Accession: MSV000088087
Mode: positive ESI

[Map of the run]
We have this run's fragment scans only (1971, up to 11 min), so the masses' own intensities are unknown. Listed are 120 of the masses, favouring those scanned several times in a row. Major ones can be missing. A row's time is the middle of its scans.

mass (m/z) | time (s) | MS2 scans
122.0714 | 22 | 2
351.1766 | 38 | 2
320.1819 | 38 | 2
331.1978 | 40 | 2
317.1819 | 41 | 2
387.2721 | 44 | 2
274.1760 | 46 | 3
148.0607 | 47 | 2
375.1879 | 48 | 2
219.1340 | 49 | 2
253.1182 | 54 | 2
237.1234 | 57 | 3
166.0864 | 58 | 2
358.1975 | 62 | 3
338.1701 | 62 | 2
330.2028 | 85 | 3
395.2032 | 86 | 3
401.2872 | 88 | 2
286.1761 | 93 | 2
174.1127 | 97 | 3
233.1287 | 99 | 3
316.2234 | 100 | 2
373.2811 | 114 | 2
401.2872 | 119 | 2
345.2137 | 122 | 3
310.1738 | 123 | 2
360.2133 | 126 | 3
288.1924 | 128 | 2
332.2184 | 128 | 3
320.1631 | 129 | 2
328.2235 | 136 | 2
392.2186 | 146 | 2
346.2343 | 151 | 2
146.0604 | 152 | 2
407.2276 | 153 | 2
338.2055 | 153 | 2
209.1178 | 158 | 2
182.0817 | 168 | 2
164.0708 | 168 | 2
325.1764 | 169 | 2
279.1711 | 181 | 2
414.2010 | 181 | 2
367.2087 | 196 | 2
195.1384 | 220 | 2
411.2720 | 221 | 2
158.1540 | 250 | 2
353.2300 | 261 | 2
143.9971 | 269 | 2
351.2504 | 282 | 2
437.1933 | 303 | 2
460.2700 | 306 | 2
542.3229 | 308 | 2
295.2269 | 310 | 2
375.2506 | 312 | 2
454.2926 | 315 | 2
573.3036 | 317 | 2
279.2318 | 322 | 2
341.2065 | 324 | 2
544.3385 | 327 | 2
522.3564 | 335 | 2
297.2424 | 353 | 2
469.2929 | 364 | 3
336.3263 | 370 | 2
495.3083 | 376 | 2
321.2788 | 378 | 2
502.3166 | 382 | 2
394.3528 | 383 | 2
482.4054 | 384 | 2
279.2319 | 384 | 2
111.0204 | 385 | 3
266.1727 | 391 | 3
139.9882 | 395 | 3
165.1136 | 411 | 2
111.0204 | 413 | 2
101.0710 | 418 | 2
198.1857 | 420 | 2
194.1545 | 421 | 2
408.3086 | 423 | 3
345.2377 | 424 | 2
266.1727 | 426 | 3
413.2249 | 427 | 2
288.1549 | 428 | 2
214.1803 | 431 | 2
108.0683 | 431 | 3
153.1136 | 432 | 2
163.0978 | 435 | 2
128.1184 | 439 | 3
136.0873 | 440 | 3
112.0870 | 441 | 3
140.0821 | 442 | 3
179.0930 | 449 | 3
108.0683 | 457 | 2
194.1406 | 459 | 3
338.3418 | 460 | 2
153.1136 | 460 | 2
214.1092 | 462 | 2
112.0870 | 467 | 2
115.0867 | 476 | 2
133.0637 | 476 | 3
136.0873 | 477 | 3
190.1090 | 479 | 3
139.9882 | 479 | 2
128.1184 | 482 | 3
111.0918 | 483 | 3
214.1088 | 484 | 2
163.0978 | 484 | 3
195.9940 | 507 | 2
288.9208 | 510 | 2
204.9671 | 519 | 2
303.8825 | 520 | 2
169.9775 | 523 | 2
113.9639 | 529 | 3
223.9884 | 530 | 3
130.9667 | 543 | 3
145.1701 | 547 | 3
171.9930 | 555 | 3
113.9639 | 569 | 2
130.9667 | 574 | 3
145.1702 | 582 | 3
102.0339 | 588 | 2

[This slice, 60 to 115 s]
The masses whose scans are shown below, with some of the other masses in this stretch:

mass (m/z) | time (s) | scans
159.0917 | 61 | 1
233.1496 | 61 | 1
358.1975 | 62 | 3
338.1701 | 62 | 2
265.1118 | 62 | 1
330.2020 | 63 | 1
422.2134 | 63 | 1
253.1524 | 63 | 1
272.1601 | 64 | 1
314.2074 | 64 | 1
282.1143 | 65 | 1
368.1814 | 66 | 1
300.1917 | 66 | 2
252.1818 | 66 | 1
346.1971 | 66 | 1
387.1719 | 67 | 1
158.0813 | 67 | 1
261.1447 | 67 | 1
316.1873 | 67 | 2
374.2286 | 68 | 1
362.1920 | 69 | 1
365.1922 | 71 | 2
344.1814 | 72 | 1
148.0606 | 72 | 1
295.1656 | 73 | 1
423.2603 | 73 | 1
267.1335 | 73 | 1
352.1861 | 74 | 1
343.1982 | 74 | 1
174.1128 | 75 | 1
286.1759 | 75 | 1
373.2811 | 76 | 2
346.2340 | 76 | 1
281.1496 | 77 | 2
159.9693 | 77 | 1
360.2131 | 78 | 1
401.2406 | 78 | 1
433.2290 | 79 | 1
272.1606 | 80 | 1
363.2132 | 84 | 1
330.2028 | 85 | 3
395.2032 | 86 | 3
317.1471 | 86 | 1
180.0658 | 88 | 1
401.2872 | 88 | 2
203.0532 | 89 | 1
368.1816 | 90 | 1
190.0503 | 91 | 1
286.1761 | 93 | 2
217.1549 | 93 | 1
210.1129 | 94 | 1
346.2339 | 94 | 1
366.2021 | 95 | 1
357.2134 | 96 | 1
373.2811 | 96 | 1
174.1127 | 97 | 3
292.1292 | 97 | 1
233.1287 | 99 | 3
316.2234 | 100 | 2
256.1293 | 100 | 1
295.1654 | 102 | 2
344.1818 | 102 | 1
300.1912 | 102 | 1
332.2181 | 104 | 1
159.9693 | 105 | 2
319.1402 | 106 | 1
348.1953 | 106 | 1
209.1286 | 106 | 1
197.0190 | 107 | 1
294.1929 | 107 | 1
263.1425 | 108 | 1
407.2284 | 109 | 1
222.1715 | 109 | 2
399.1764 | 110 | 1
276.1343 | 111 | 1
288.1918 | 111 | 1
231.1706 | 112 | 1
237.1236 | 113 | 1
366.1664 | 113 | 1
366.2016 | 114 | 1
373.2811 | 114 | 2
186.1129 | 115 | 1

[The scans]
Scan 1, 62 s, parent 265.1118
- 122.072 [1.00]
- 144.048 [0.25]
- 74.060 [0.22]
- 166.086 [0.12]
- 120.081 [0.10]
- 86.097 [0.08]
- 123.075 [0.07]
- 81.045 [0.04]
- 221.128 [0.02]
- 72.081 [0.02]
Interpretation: The ion is C12H17N4OS+. Confidence 1.00. Class: Diazines.
Fragment ions:
  74.060 C3H8NO+
  86.097 C5H12N+
  120.081 C8H10N+
  122.072 C6H8N3+
  144.048 C6H10NOS+

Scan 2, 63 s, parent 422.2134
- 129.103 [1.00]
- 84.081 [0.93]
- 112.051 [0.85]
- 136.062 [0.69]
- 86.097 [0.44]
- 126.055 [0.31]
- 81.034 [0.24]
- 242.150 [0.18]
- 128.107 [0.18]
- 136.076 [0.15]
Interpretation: Losses from the precursor: C6H12O6 to 242.150. Low-mass fragments fit 136.076 C8H10NO+, 136.062 C5H6N5+, 129.103 C6H13N2O+, 128.107 C7H14NO+, 126.055 C6H8NO2+, 112.051 C4H6N3O+, 86.097 C5H12N+, 84.081 C5H10N+, 81.034 C5H5O+. Tentative formulas, best first: C17H32N3O9+ 0.34.

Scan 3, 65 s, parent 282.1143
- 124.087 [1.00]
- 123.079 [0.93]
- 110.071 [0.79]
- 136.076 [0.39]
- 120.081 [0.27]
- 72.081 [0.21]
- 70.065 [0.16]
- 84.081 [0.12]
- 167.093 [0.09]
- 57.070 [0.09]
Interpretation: Low-mass fragments fit 167.093 C7H11N4O+, 136.076 C8H10NO+, 120.081 C8H10N+, 84.081 C5H10N+, 72.081 C4H10N+, 70.065 C4H8N+, 57.070 C4H9+.

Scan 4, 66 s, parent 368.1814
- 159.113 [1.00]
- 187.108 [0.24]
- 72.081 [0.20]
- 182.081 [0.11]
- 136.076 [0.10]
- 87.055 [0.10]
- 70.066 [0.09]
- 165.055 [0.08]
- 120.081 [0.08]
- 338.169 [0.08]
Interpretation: Tentatively Ser-Val-Tyr, CC(C)C(NC(=O)C(N)CO)C(=O)NC(Cc1ccc(O)cc1)C(=O)O or a related isomer (C17H25N3O6, [M+H]+). Confidence 0.52.
Chance of each structure for C17H25N3O6 [M+H]+:
  32% Ser-Val-Tyr, CC(C)C(NC(=O)C(N)CO)C(=O)NC(Cc1ccc(O)cc1)C(=O)O
  9% Val-Ser-Tyr, CC(C)C(N)C(=O)NC(CO)C(=O)NC(Cc1ccc(O)cc1)C(=O)O
  59% other
Fragment ions:
  70.066 C4H8N+
  72.081 C4H10N+
  87.055 C3H7N2O+
  120.081 C8H10N+
  136.076 C8H10NO+
  159.113 C7H15N2O2+
  165.055 C9H9O3+
  182.081 C9H12NO3+
  187.108 C8H15N2O3+

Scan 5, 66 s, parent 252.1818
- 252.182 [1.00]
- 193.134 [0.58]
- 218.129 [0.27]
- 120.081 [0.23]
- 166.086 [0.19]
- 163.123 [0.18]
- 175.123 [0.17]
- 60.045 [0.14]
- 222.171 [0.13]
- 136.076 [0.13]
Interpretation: Tentative composition C12H22N5O+. Confidence 0.54.
Chance of each structure for C12H21N5O [M+H]+:
  32% Arglecin, CC(C)Cc1ncc(CCCNC(=N)N)[nH]c1=O
  4% CC(C)C1C(=O)C(CCCNC(=N)N)=NC=C1N
  3% CC(C)c1ncc(CCCCN=C(N)N)[nH]c1=O (in silico)
  61% other
Fragment ions:
  60.045 C2H6NO+
  120.081 C8H10N+
  136.076 C8H10NO+
  163.123 C10H15N2+ (loss of C2H7N3O)
  175.123 C11H15N2+ (loss of CH7N3O)
  193.134 C11H17N2O+ (loss of CH5N3)
  222.171 C11H20N5+ (loss of CH2O)
  252.182 C12H22N5O+ precursor

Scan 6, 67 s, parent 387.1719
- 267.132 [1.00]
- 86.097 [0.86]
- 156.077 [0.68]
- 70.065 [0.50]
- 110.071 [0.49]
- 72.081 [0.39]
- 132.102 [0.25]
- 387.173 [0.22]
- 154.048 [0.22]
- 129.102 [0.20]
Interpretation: Low-mass fragments fit 156.077 C6H10N3O2+, 132.102 C6H14NO2+, 129.102 C6H13N2O+, 110.071 C5H8N3+, 86.097 C5H12N+, 72.081 C4H10N+, 70.065 C4H8N+.

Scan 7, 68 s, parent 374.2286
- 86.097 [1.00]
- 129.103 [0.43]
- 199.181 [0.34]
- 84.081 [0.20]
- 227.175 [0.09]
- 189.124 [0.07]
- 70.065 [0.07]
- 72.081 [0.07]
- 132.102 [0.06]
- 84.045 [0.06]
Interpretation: Tentatively Ile-Ile-Glu, CCC(C)C(N)C(=O)NC(C(=O)NC(CCC(=O)O)C(=O)O)C(C)CC or a related isomer (C17H31N3O6, [M+H]+). Confidence 0.51.
Chance of each structure for C17H31N3O6 [M+H]+:
  16% Ile-Ile-Glu, CCC(C)C(N)C(=O)NC(C(=O)NC(CCC(=O)O)C(=O)O)C(C)CC
  10% Leu-Leu-Glu, CC(C)CC(N)C(=O)NC(CC(C)C)C(=O)NC(CCC(=O)O)C(=O)O
  7% Ile-Leu-Glu, CCC(C)C(N)C(=O)NC(CC(C)C)C(=O)NC(CCC(=O)O)C(=O)O
  5% Leu-Ile-Glu, CCC(C)C(NC(=O)C(N)CC(C)C)C(=O)NC(CCC(=O)O)C(=O)O
  62% other
Fragment ions:
  70.065 C4H8N+
  72.081 C4H10N+
  84.045 C4H6NO+
  84.081 C5H10N+
  86.097 C5H12N+
  129.103 C6H13N2O+
  132.102 C6H14NO2+
  189.124 C8H17N2O3+
  199.181 C11H23N2O+
  227.175 C12H23N2O2+

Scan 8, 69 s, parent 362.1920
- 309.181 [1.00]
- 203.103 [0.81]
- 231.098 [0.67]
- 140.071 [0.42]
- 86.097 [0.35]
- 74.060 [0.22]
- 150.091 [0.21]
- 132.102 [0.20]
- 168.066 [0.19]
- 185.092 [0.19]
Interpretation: Likely formula C15H27N3O7 ([M+H]+, ion C15H28N3O7+). Confidence 0.98.
Chance of each structure for C15H27N3O7 [M+H]+:
  6% Thr-Glu-Leu, CC(C)CC(NC(=O)C(CCC(=O)O)NC(=O)C(N)C(C)O)C(=O)O
  5% Thr-Glu-Ile, CCC(C)C(NC(=O)C(CCC(=O)O)NC(=O)C(N)C(C)O)C(=O)O
  89% other
Fragment ions:
  74.060 C3H8NO+
  86.097 C5H12N+
  132.102 C6H14NO2+
  140.071 C7H10NO2+
  150.091 C9H12NO+
  168.066 C8H10NO3+
  185.092 C8H13N2O3+
  203.103 C8H15N2O4+
  231.098 C9H15N2O5+

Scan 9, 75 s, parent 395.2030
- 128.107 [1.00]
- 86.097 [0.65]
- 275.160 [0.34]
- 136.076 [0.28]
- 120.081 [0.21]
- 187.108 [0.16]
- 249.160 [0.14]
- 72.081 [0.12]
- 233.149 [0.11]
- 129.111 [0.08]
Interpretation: Tentative composition C16H31N2O9+. Confidence 0.64.
Fragment ions:
  72.081 C4H10N+
  86.097 C5H12N+
  120.081 C8H10N+
  128.107 C7H14NO+
  136.076 C8H10NO+
  187.108 C8H15N2O3+
  233.149 C10H21N2O4+
  249.160 C14H21N2O2+
  275.160 C12H23N2O5+

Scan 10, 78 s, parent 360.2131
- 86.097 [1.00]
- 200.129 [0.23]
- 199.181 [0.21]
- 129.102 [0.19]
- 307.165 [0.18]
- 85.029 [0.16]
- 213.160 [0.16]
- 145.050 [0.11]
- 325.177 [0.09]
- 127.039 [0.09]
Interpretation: Tentatively Leu-Leu-Asp, CC(C)CC(N)C(=O)NC(CC(C)C)C(=O)NC(CC(=O)O)C(=O)O or a related isomer (C16H29N3O6, [M+H]+). Confidence 0.51.
Chance of each structure for C16H29N3O6 [M+H]+:
  30% Leu-Leu-Asp, CC(C)CC(N)C(=O)NC(CC(C)C)C(=O)NC(CC(=O)O)C(=O)O
  7% Leu-Ile-Asp, CCC(C)C(NC(=O)C(N)CC(C)C)C(=O)NC(CC(=O)O)C(=O)O
  5% Ile-Leu-Asp, CCC(C)C(N)C(=O)NC(CC(C)C)C(=O)NC(CC(=O)O)C(=O)O
  5% Ile-Ile-Asp, CCC(C)C(N)C(=O)NC(C(=O)NC(CC(=O)O)C(=O)O)C(C)CC
  53% other
Fragment ions:
  85.029 C4H5O2+
  86.097 C5H12N+
  127.039 C6H7O3+
  129.102 C6H13N2O+
  145.050 C6H9O4+
  199.181 C11H23N2O+
  200.129 C10H18NO3+
  213.160 C11H21N2O2+
  307.165 C16H23N2O4+ (loss of 2 H2O + NH3)
  325.177 C16H25N2O5+ (loss of H2O + NH3)

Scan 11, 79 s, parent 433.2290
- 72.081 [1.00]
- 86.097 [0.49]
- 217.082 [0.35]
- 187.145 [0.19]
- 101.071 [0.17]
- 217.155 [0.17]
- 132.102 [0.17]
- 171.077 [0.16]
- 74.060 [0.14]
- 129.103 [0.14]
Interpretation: Likely formula C18H32N4O8 ([M+H]+, ion C18H33N4O8+). Confidence 0.86. Class: Polypeptides.
Fragment ions:
  72.081 C4H10N+
  74.060 C3H8NO+
  86.097 C5H12N+
  101.071 C4H9N2O+
  129.103 C6H13N2O+
  132.102 C6H14NO2+
  171.077 C7H11N2O3+
  187.145 C9H19N2O2+
  217.082 C8H13N2O5+
  217.155 C10H21N2O3+

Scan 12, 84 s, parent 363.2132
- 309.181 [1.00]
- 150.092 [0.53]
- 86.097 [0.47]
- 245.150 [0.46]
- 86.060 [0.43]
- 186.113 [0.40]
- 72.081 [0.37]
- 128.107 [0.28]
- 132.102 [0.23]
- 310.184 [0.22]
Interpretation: Likely formula C16H30N2O7 ([M+H]+, ion C16H31N2O7+). Confidence 0.80.
Fragment ions:
  72.081 C4H10N+
  86.060 C4H8NO+
  86.097 C5H12N+
  128.107 C7H14NO+
  132.102 C6H14NO2+
  150.092 C9H12NO+
  186.113 C9H16NO3+
  245.150 C11H21N2O4+
  309.181 C16H25N2O4+ (loss of 3 H2O)

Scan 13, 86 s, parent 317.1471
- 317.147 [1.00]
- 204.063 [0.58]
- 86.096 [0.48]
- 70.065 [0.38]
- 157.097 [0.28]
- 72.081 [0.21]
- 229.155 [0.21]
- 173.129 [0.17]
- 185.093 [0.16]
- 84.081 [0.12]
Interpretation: Tentatively H-Leu-Tyr-OH, CC(C)CC(N)C(=O)NC(Cc1ccc(O)cc1)C(=O)O or a related isomer (C15H22N2O4, [M+Na]+). Confidence 0.69.
Fragment ions:
  70.065 C4H8N+
  72.081 C4H10N+
  84.081 C5H10N+
  86.096 C5H12N+
  157.097 C7H13N2O2+
  173.129 C8H17N2O2+
  185.093 C8H13N2O3+
  204.063 C9H11NNaO3+
  229.155 C11H21N2O3+ (loss of C4HNaO)
  317.147 C15H22N2NaO4+ precursor

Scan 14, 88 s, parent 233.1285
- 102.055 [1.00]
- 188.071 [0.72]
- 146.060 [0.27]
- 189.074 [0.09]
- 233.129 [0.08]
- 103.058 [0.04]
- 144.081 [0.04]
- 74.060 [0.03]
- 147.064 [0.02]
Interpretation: Likely 2-(dimethylamino)-3-(1H-indol-3-yl)propanoic acid, CN(C)C(Cc1c[nH]c2ccccc12)C(=O)O (C13H16N2O2, [M+H]+). Confidence 0.71. Class: Indoles and derivatives.
Chance of each structure for C13H16N2O2 [M+H]+:
  71% 2-(dimethylamino)-3-(1H-indol-3-yl)propanoic acid, CN(C)C(Cc1c[nH]c2ccccc12)C(=O)O
  29% other
Fragment ions:
  102.055 C4H8NO2+ (*C(C(=O)O)N(C)C)
  146.060 C9H8NO+ (loss of C4H9NO)
  188.071 C11H10NO2+ (loss of C2H7N)
  233.129 C13H17N2O2+ precursor

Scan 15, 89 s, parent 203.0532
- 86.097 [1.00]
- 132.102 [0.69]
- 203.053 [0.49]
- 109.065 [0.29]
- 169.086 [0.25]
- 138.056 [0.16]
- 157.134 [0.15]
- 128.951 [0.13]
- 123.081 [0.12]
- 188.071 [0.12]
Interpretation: Low-mass fragments fit 138.056 C7H8NO2+.

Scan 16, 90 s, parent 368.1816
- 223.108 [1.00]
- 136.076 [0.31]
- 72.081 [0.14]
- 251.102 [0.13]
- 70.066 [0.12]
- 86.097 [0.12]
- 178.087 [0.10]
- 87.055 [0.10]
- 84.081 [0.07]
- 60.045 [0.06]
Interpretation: [M+H]+ of C17H25N3O6; probably Ser-Tyr-Val, CC(C)C(NC(=O)C(Cc1ccc(O)cc1)NC(=O)C(N)CO)C(=O)O or a near isomer. Confidence 0.71.
Fragment ions:
  60.045 C2H6NO+
  70.066 C4H8N+
  72.081 C4H10N+
  84.081 C5H10N+
  86.097 C5H12N+
  87.055 C3H7N2O+
  136.076 C8H10NO+
  178.087 C10H12NO2+
  223.108 C11H15N2O3+
  251.102 C12H15N2O4+

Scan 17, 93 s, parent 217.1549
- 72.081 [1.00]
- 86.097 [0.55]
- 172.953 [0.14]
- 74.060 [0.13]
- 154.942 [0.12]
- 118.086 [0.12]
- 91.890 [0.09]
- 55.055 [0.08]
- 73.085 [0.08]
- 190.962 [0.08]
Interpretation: Likely formula C10H20N2O3 ([M+H]+, ion C10H21N2O3+). Confidence 0.82.
Chance of each structure for C10H20N2O3 [M+H]+:
  13% Valylvaline, CC(C)C(N)C(=O)NC(C(=O)O)C(C)C
  9% 2-[[(2S)-2-amino-3-methylbutanoyl]amino]pentanoic acid, CCCC(NC(=O)C(N)C(C)C)C(=O)O
  8% 2-(2-aminopentanoylamino)-3-methylbutanoic acid, CCCC(N)C(=O)NC(C(=O)O)C(C)C
  3% 2-[[(2S)-2-aminopentanoyl]amino]pentanoic acid, CCCC(N)C(=O)NC(CCC)C(=O)O
  67% other
Fragment ions:
  55.055 C4H7+
  72.081 C4H10N+
  74.060 C3H8NO+
  86.097 C5H12N+
  118.086 C5H12NO2+ (loss of C5H9NO)

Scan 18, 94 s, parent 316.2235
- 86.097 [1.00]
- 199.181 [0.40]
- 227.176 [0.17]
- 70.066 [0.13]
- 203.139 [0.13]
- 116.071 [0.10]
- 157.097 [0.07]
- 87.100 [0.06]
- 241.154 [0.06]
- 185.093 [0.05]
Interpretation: Likely formula C15H29N3O4 ([M+H]+, ion C15H30N3O4+). Confidence 0.97.
Fragment ions:
  70.066 C4H8N+
  86.097 C5H12N+
  116.071 C5H10NO2+
  157.097 C7H13N2O2+
  185.093 C8H13N2O3+
  199.181 C11H23N2O+
  203.139 C9H19N2O3+
  227.176 C12H23N2O2+ (loss of C3H7NO2)
  241.154 C12H21N2O3+ (loss of C3H9NO)

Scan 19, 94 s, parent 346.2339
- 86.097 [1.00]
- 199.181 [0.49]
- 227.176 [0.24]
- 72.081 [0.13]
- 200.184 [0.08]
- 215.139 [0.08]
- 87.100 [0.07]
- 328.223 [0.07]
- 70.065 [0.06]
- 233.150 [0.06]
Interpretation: Tentatively Leu-Leu-Thr, CC(C)CC(N)C(=O)NC(CC(C)C)C(=O)NC(C(=O)O)C(C)O or a related isomer (C16H31N3O5, [M+H]+). Confidence 0.50.
Fragment ions:
  70.065 C4H8N+
  72.081 C4H10N+
  86.097 C5H12N+
  199.181 C11H23N2O+
  215.139 C10H19N2O3+
  227.176 C12H23N2O2+
  233.150 C10H21N2O4+
  328.223 C16H30N3O4+ (loss of H2O)

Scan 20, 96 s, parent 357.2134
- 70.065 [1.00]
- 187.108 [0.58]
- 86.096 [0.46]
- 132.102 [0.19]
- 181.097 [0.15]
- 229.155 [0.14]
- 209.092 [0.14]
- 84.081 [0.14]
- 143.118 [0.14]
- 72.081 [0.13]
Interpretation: Likely formula C16H28N4O5 ([M+H]+, ion C16H29N4O5+). Confidence 0.97.
Fragment ions:
  70.065 C4H8N+
  72.081 C4H10N+
  84.081 C5H10N+
  86.096 C5H12N+
  132.102 C6H14NO2+
  143.118 C7H15N2O+
  181.097 C9H13N2O2+
  187.108 C8H15N2O3+
  209.092 C10H13N2O3+
  229.155 C11H21N2O3+

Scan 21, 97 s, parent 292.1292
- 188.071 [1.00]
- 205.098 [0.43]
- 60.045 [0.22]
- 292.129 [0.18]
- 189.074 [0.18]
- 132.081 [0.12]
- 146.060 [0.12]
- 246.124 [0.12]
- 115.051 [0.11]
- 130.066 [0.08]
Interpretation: [M+H]+ of C14H17N3O4; probably NC(CO)C(=O)NC(Cc1c[nH]c2ccccc12)C(=O)O or a near isomer. Confidence 0.71.
Fragment ions:
  60.045 C2H6NO+
  115.051 C4H7N2O2+
  130.066 C9H8N+
  132.081 C9H10N+
  146.060 C9H8NO+
  188.071 C11H10NO2+
  205.098 C11H13N2O2+ (loss of C3H5NO2)
  246.124 C13H16N3O2+ (loss of CH2O2)
  292.129 C14H18N3O4+ precursor

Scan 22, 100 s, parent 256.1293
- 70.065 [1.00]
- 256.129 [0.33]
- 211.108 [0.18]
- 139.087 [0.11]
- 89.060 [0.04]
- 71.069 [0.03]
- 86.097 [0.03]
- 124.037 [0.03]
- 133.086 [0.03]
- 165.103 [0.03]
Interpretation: The ion is C11H18N3O4+. Confidence 0.90.
Fragment ions:
  70.065 C4H8N+
  139.087 C7H11N2O+
  211.108 C10H15N2O3+ (loss of CH3NO)
  256.129 C11H18N3O4+ precursor

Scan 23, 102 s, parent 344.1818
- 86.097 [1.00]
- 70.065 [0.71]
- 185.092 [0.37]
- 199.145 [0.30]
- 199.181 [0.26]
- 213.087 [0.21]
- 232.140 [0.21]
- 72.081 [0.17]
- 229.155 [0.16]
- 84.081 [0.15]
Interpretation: Likely formula C15H25N3O6 ([M+H]+, ion C15H26N3O6+). Confidence 0.82.
Chance of each structure for C15H25N3O6 [M+H]+:
  32% Asp-Pro-Ile, CCC(C)C(NC(=O)C1CCCN1C(=O)C(N)CC(=O)O)C(=O)O
  9% Asp-Leu-Pro, CC(C)CC(NC(=O)C(N)CC(=O)O)C(=O)N1CCCC1C(=O)O
  8% Pro-Asp-Ile, CCC(C)C(NC(=O)C(CC(=O)O)NC(=O)C1CCCN1)C(=O)O
  5% Asp-Pro-Leu, CC(C)CC(NC(=O)C1CCCN1C(=O)C(N)CC(=O)O)C(=O)O
  46% other
Fragment ions:
  70.065 C4H8N+
  72.081 C4H10N+
  84.081 C5H10N+
  86.097 C5H12N+
  185.092 C8H13N2O3+
  199.145 C10H19N2O2+
  199.181 C11H23N2O+
  213.087 C9H13N2O4+
  229.155 C11H21N2O3+

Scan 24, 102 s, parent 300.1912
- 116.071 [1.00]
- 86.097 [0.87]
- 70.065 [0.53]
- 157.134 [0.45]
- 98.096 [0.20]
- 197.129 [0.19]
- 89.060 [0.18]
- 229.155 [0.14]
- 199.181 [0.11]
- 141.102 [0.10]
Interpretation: Likely formula C14H25N3O4 ([M+H]+, ion C14H26N3O4+). Confidence 0.92.
Chance of each structure for C14H25N3O4 [M+H]+:
  11% Ala-Ile-Pro, CCC(C)C(NC(=O)C(C)N)C(=O)N1CCCC1C(=O)O
  9% Ala-Leu-Pro, CC(C)CC(NC(=O)C(C)N)C(=O)N1CCCC1C(=O)O
  80% other
Fragment ions:
  70.065 C4H8N+
  86.097 C5H12N+
  98.096 C6H12N+
  116.071 C5H10NO2+
  141.102 C7H13N2O+
  157.134 C8H17N2O+
  197.129 C10H17N2O2+
  199.181 C11H23N2O+
  229.155 C11H21N2O3+ (loss of C3H5NO)

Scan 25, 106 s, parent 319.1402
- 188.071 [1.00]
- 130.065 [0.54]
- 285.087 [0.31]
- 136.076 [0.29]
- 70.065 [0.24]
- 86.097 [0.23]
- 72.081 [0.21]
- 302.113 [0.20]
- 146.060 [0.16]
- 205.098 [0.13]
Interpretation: [M+H]+ of C15H18N4O4; probably Asn-Trp, NC(=O)CC(N)C(=O)NC(Cc1c[nH]c2ccccc12)C(=O)O or a near isomer. Confidence 0.72. Class: Carboxylic acids and derivatives.
Fragment ions:
  70.065 C4H8N+
  72.081 C4H10N+
  86.097 C5H12N+
  130.065 C9H8N+
  136.076 C8H10NO+
  146.060 C9H8NO+
  188.071 C11H10NO2+
  205.098 C11H13N2O2+
  302.113 C15H16N3O4+ (loss of NH3)

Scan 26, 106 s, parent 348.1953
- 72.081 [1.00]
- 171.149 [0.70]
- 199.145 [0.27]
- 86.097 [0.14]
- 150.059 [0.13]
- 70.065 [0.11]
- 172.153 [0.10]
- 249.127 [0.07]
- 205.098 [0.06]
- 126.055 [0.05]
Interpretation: Tentatively Val-Val-Met, CSCCC(NC(=O)C(NC(=O)C(N)C(C)C)C(C)C)C(=O)O or a related isomer (C15H29N3O4S, [M+H]+). Confidence 0.54.
Fragment ions:
  70.065 C4H8N+
  72.081 C4H10N+
  86.097 C5H12N+
  126.055 C6H8NO2+
  150.059 C5H12NO2S+
  171.149 C9H19N2O+
  199.145 C10H19N2O2+
  249.127 C10H21N2O3S+ (loss of C5H9NO)

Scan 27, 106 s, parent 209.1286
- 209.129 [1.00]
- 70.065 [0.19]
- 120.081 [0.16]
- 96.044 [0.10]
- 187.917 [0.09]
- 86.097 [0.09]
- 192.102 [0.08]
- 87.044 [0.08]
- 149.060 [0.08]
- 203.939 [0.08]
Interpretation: The ion is C11H17N2O2+. Confidence 0.96.
Fragment ions:
  70.065 C4H8N+
  86.097 C5H12N+
  87.044 C4H7O2+
  96.044 C5H6NO+
  120.081 C8H10N+ (loss of C3H7NO2)
  149.060 C9H9O2+ (loss of C2H8N2)
  192.102 C11H14NO2+ (loss of NH3)
  209.129 C11H17N2O2+ precursor

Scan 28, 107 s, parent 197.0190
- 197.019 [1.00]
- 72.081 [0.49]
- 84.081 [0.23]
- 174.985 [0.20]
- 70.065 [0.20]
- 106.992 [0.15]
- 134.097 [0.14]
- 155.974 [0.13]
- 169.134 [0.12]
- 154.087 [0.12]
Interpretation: Unknown.

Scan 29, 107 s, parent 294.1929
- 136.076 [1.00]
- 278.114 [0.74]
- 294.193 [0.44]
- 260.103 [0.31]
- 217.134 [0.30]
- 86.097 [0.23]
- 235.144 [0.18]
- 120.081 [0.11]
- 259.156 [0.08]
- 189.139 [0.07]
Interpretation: Low-mass fragments fit 120.081 C8H10N+, 86.097 C5H12N+.

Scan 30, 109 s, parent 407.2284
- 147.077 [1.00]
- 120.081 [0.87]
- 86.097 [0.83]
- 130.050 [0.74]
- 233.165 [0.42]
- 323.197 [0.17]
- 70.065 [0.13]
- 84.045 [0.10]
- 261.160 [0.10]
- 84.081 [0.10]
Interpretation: Tentatively Phe-Leu-Gln, CC(C)CC(NC(=O)C(N)Cc1ccccc1)C(=O)NC(CCC(N)=O)C(=O)O or a related isomer (C20H30N4O5, [M+H]+). Confidence 0.52.
Chance of each structure for C20H30N4O5 [M+H]+:
  11% Phe-Leu-Gln, CC(C)CC(NC(=O)C(N)Cc1ccccc1)C(=O)NC(CCC(N)=O)C(=O)O
  89% other
Fragment ions:
  70.065 C4H8N+
  84.045 C4H6NO+
  84.081 C5H10N+
  86.097 C5H12N+
  120.081 C8H10N+
  130.050 C5H8NO3+
  147.077 C5H11N2O3+
  233.165 C14H21N2O+
  261.160 C15H21N2O2+
  323.197 C17H27N2O4+ (loss of C3H4N2O)

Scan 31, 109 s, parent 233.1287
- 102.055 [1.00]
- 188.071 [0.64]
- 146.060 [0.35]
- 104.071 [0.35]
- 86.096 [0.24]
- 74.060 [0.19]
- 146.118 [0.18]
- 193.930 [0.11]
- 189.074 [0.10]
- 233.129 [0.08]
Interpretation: Likely formula C13H16N2O2 ([M+H]+, ion C13H17N2O2+). Confidence 0.85.
Chance of each structure for C13H16N2O2 [M+H]+:
  12% 2-(dimethylamino)-3-(1H-indol-3-yl)propanoic acid, CN(C)C(Cc1c[nH]c2ccccc12)C(=O)O
  88% other
Fragment ions:
  74.060 C3H8NO+
  86.096 C5H12N+
  102.055 C4H8NO2+
  104.071 C4H10NO2+
  146.060 C9H8NO+ (loss of C4H9NO)
  188.071 C11H10NO2+ (loss of C2H7N)
  233.129 C13H17N2O2+ precursor

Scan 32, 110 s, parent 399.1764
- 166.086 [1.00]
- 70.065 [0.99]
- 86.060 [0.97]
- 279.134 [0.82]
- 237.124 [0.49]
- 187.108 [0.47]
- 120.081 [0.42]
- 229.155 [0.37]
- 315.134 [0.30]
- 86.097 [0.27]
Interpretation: Likely formula C18H26N2O8 ([M+H]+, ion C18H27N2O8+). Confidence 0.85.
Chance of each structure for C18H26N2O8 [M+H]+:
  12% CC(NC1OC(CO)C(O)C(O)C1O)C(=O)NC(Cc1ccccc1)C(=O)O (in silico)
  88% other
Fragment ions:
  70.065 C4H8N+
  86.060 C4H8NO+
  86.097 C5H12N+
  120.081 C8H10N+
  166.086 C9H12NO2+
  187.108 C8H15N2O3+
  229.155 C11H21N2O3+
  237.124 C12H17N2O3+
  279.134 C14H19N2O4+
  315.134 C17H19N2O4+

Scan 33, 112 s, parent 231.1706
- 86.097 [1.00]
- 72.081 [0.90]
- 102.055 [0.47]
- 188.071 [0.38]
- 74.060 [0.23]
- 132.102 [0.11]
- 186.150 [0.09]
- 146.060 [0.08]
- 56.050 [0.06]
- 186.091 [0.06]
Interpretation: Likely formula C11H22N2O3 ([M+H]+, ion C11H23N2O3+). Confidence 0.99.
Chance of each structure for C11H22N2O3 [M+H]+:
  6% ValylIsoleucine, CCC(C)C(NC(=O)C(N)C(C)C)C(=O)O
  5% Valylleucine, CC(C)CC(NC(=O)C(N)C(C)C)C(=O)O
  5% Leucylvaline, CC(C)CC(N)C(=O)NC(C(=O)O)C(C)C
  84% other
Fragment ions:
  56.050 C3H6N+
  72.081 C4H10N+
  74.060 C3H8NO+
  86.097 C5H12N+
  102.055 C4H8NO2+
  132.102 C6H14NO2+ (loss of C5H9NO)
  186.150 C10H20NO2+ (loss of CH3NO)

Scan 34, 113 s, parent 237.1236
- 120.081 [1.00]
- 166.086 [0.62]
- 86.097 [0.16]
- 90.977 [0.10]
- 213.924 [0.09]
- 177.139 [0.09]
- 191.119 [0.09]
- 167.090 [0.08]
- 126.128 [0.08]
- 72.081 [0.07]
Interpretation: The ion is C12H17N2O3+. Confidence 1.00.
Fragment ions:
  72.081 C4H10N+
  86.097 C5H12N+
  120.081 C8H10N+
  166.086 C9H12NO2+ (loss of C3H5NO)
  191.119 C11H15N2O+ (loss of CH2O2)

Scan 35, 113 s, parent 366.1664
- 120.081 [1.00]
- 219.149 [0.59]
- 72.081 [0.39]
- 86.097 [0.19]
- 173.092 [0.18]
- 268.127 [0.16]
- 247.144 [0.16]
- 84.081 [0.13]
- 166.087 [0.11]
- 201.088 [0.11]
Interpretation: Tentatively Glu-Ala-Phe, CC(NC(=O)C(N)CCC(=O)O)C(=O)NC(Cc1ccccc1)C(=O)O or a related isomer (C17H23N3O6, [M+H]+). Confidence 0.52.
Chance of each structure for C17H23N3O6 [M+H]+:
  42% Glu-Ala-Phe, CC(NC(=O)C(N)CCC(=O)O)C(=O)NC(Cc1ccccc1)C(=O)O
  58% other
Fragment ions:
  72.081 C4H10N+
  84.081 C5H10N+
  86.097 C5H12N+
  120.081 C8H10N+
  166.087 C9H12NO2+
  173.092 C7H13N2O3+
  201.088 C8H13N2O4+
  219.149 C13H19N2O+
  247.144 C14H19N2O2+

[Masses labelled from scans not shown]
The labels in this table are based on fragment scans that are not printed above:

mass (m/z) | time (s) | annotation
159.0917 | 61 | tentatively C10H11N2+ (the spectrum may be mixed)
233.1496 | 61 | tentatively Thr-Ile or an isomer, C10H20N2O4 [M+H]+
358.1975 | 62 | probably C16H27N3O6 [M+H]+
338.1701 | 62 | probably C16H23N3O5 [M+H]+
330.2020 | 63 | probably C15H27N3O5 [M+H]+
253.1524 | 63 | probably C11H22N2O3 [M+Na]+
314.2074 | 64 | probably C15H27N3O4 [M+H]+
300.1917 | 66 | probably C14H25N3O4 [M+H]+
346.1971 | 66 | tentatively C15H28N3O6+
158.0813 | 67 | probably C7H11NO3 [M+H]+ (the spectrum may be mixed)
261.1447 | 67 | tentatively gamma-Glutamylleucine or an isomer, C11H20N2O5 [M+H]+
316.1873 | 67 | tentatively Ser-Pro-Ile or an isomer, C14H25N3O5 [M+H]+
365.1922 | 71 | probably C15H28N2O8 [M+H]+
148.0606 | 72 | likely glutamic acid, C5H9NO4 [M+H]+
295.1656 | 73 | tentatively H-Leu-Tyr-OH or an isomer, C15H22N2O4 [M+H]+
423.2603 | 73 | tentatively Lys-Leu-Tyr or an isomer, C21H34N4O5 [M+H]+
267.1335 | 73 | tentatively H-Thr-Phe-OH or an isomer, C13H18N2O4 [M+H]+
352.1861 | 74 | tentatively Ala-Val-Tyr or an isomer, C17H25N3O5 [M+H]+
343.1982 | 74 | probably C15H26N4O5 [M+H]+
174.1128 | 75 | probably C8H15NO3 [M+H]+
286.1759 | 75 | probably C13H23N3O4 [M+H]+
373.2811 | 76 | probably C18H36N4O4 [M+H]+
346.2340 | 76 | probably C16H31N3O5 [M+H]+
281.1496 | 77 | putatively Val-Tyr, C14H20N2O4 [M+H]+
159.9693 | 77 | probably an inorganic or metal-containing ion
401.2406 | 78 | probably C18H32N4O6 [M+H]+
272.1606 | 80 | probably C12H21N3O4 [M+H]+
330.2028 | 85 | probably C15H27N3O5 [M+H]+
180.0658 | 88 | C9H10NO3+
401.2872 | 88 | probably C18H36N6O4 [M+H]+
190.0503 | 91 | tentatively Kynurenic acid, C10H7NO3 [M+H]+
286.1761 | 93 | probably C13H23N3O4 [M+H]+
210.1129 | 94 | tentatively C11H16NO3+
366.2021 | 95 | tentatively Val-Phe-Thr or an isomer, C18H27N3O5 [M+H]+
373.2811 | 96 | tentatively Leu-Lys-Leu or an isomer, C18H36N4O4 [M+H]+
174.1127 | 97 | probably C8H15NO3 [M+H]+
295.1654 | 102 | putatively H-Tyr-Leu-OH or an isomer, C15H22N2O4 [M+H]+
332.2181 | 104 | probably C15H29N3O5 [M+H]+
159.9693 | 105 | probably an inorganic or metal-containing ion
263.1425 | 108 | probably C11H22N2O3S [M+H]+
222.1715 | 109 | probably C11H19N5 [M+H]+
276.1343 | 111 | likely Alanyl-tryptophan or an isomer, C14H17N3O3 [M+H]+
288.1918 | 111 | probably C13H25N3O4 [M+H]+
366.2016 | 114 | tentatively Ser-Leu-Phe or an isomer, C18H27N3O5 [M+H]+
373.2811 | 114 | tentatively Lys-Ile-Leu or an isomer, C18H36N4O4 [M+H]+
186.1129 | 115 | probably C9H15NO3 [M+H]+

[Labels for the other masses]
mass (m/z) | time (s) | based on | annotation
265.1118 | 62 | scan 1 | C12H17N4OS+
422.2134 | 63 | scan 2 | unknown
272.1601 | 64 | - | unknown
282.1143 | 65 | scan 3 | unknown
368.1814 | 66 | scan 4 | tentatively Ser-Val-Tyr or an isomer, C17H25N3O6 [M+H]+
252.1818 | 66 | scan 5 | tentatively C12H22N5O+
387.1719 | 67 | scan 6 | unknown
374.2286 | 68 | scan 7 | tentatively Ile-Ile-Glu or an isomer, C17H31N3O6 [M+H]+
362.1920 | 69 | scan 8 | probably C15H27N3O7 [M+H]+
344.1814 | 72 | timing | probably [M+H-H2O]+ of the molecule that gives 362.1920 (C15H27N3O7)
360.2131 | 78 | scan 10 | tentatively Leu-Leu-Asp or an isomer, C16H29N3O6 [M+H]+
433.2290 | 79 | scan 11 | probably C18H32N4O8 [M+H]+
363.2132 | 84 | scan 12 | probably C16H30N2O7 [M+H]+
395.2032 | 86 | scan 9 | tentatively C16H31N2O9+
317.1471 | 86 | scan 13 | tentatively H-Leu-Tyr-OH or an isomer, C15H22N2O4 [M+Na]+
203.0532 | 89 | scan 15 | unknown
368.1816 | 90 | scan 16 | likely Ser-Tyr-Val or an isomer, C17H25N3O6 [M+H]+
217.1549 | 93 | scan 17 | probably C10H20N2O3 [M+H]+
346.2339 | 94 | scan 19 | tentatively Leu-Leu-Thr or an isomer, C16H31N3O5 [M+H]+
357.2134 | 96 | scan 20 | probably C16H28N4O5 [M+H]+
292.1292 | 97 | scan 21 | likely NC(CO)C(=O)NC(Cc1c[nH]c2ccccc12)C(=O)O or an isomer, C14H17N3O4 [M+H]+
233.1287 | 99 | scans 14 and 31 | likely 2-(dimethylamino)-3-(1H-indol-3-yl)propanoic acid, C13H16N2O2 [M+H]+
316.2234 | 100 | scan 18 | probably C15H29N3O4 [M+H]+
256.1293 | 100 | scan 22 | C11H18N3O4+
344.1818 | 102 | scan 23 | probably C15H25N3O6 [M+H]+
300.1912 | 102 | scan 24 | probably C14H25N3O4 [M+H]+
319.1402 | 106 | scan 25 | likely Asn-Trp or an isomer, C15H18N4O4 [M+H]+
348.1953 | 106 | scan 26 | tentatively Val-Val-Met or an isomer, C15H29N3O4S [M+H]+
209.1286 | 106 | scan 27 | C11H17N2O2+
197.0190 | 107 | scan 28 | unknown
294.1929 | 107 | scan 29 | unknown
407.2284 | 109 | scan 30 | tentatively Phe-Leu-Gln or an isomer, C20H30N4O5 [M+H]+
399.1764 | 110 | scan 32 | probably C18H26N2O8 [M+H]+
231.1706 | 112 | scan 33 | probably C11H22N2O3 [M+H]+
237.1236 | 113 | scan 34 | C12H17N2O3+
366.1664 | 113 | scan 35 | tentatively Glu-Ala-Phe or an isomer, C17H23N3O6 [M+H]+

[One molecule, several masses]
- At 69 s, 2 masses probably come from one molecule, C15H27N3O7: 362.1920 [M+H]+ and 344.1814 [M+H-H2O]+.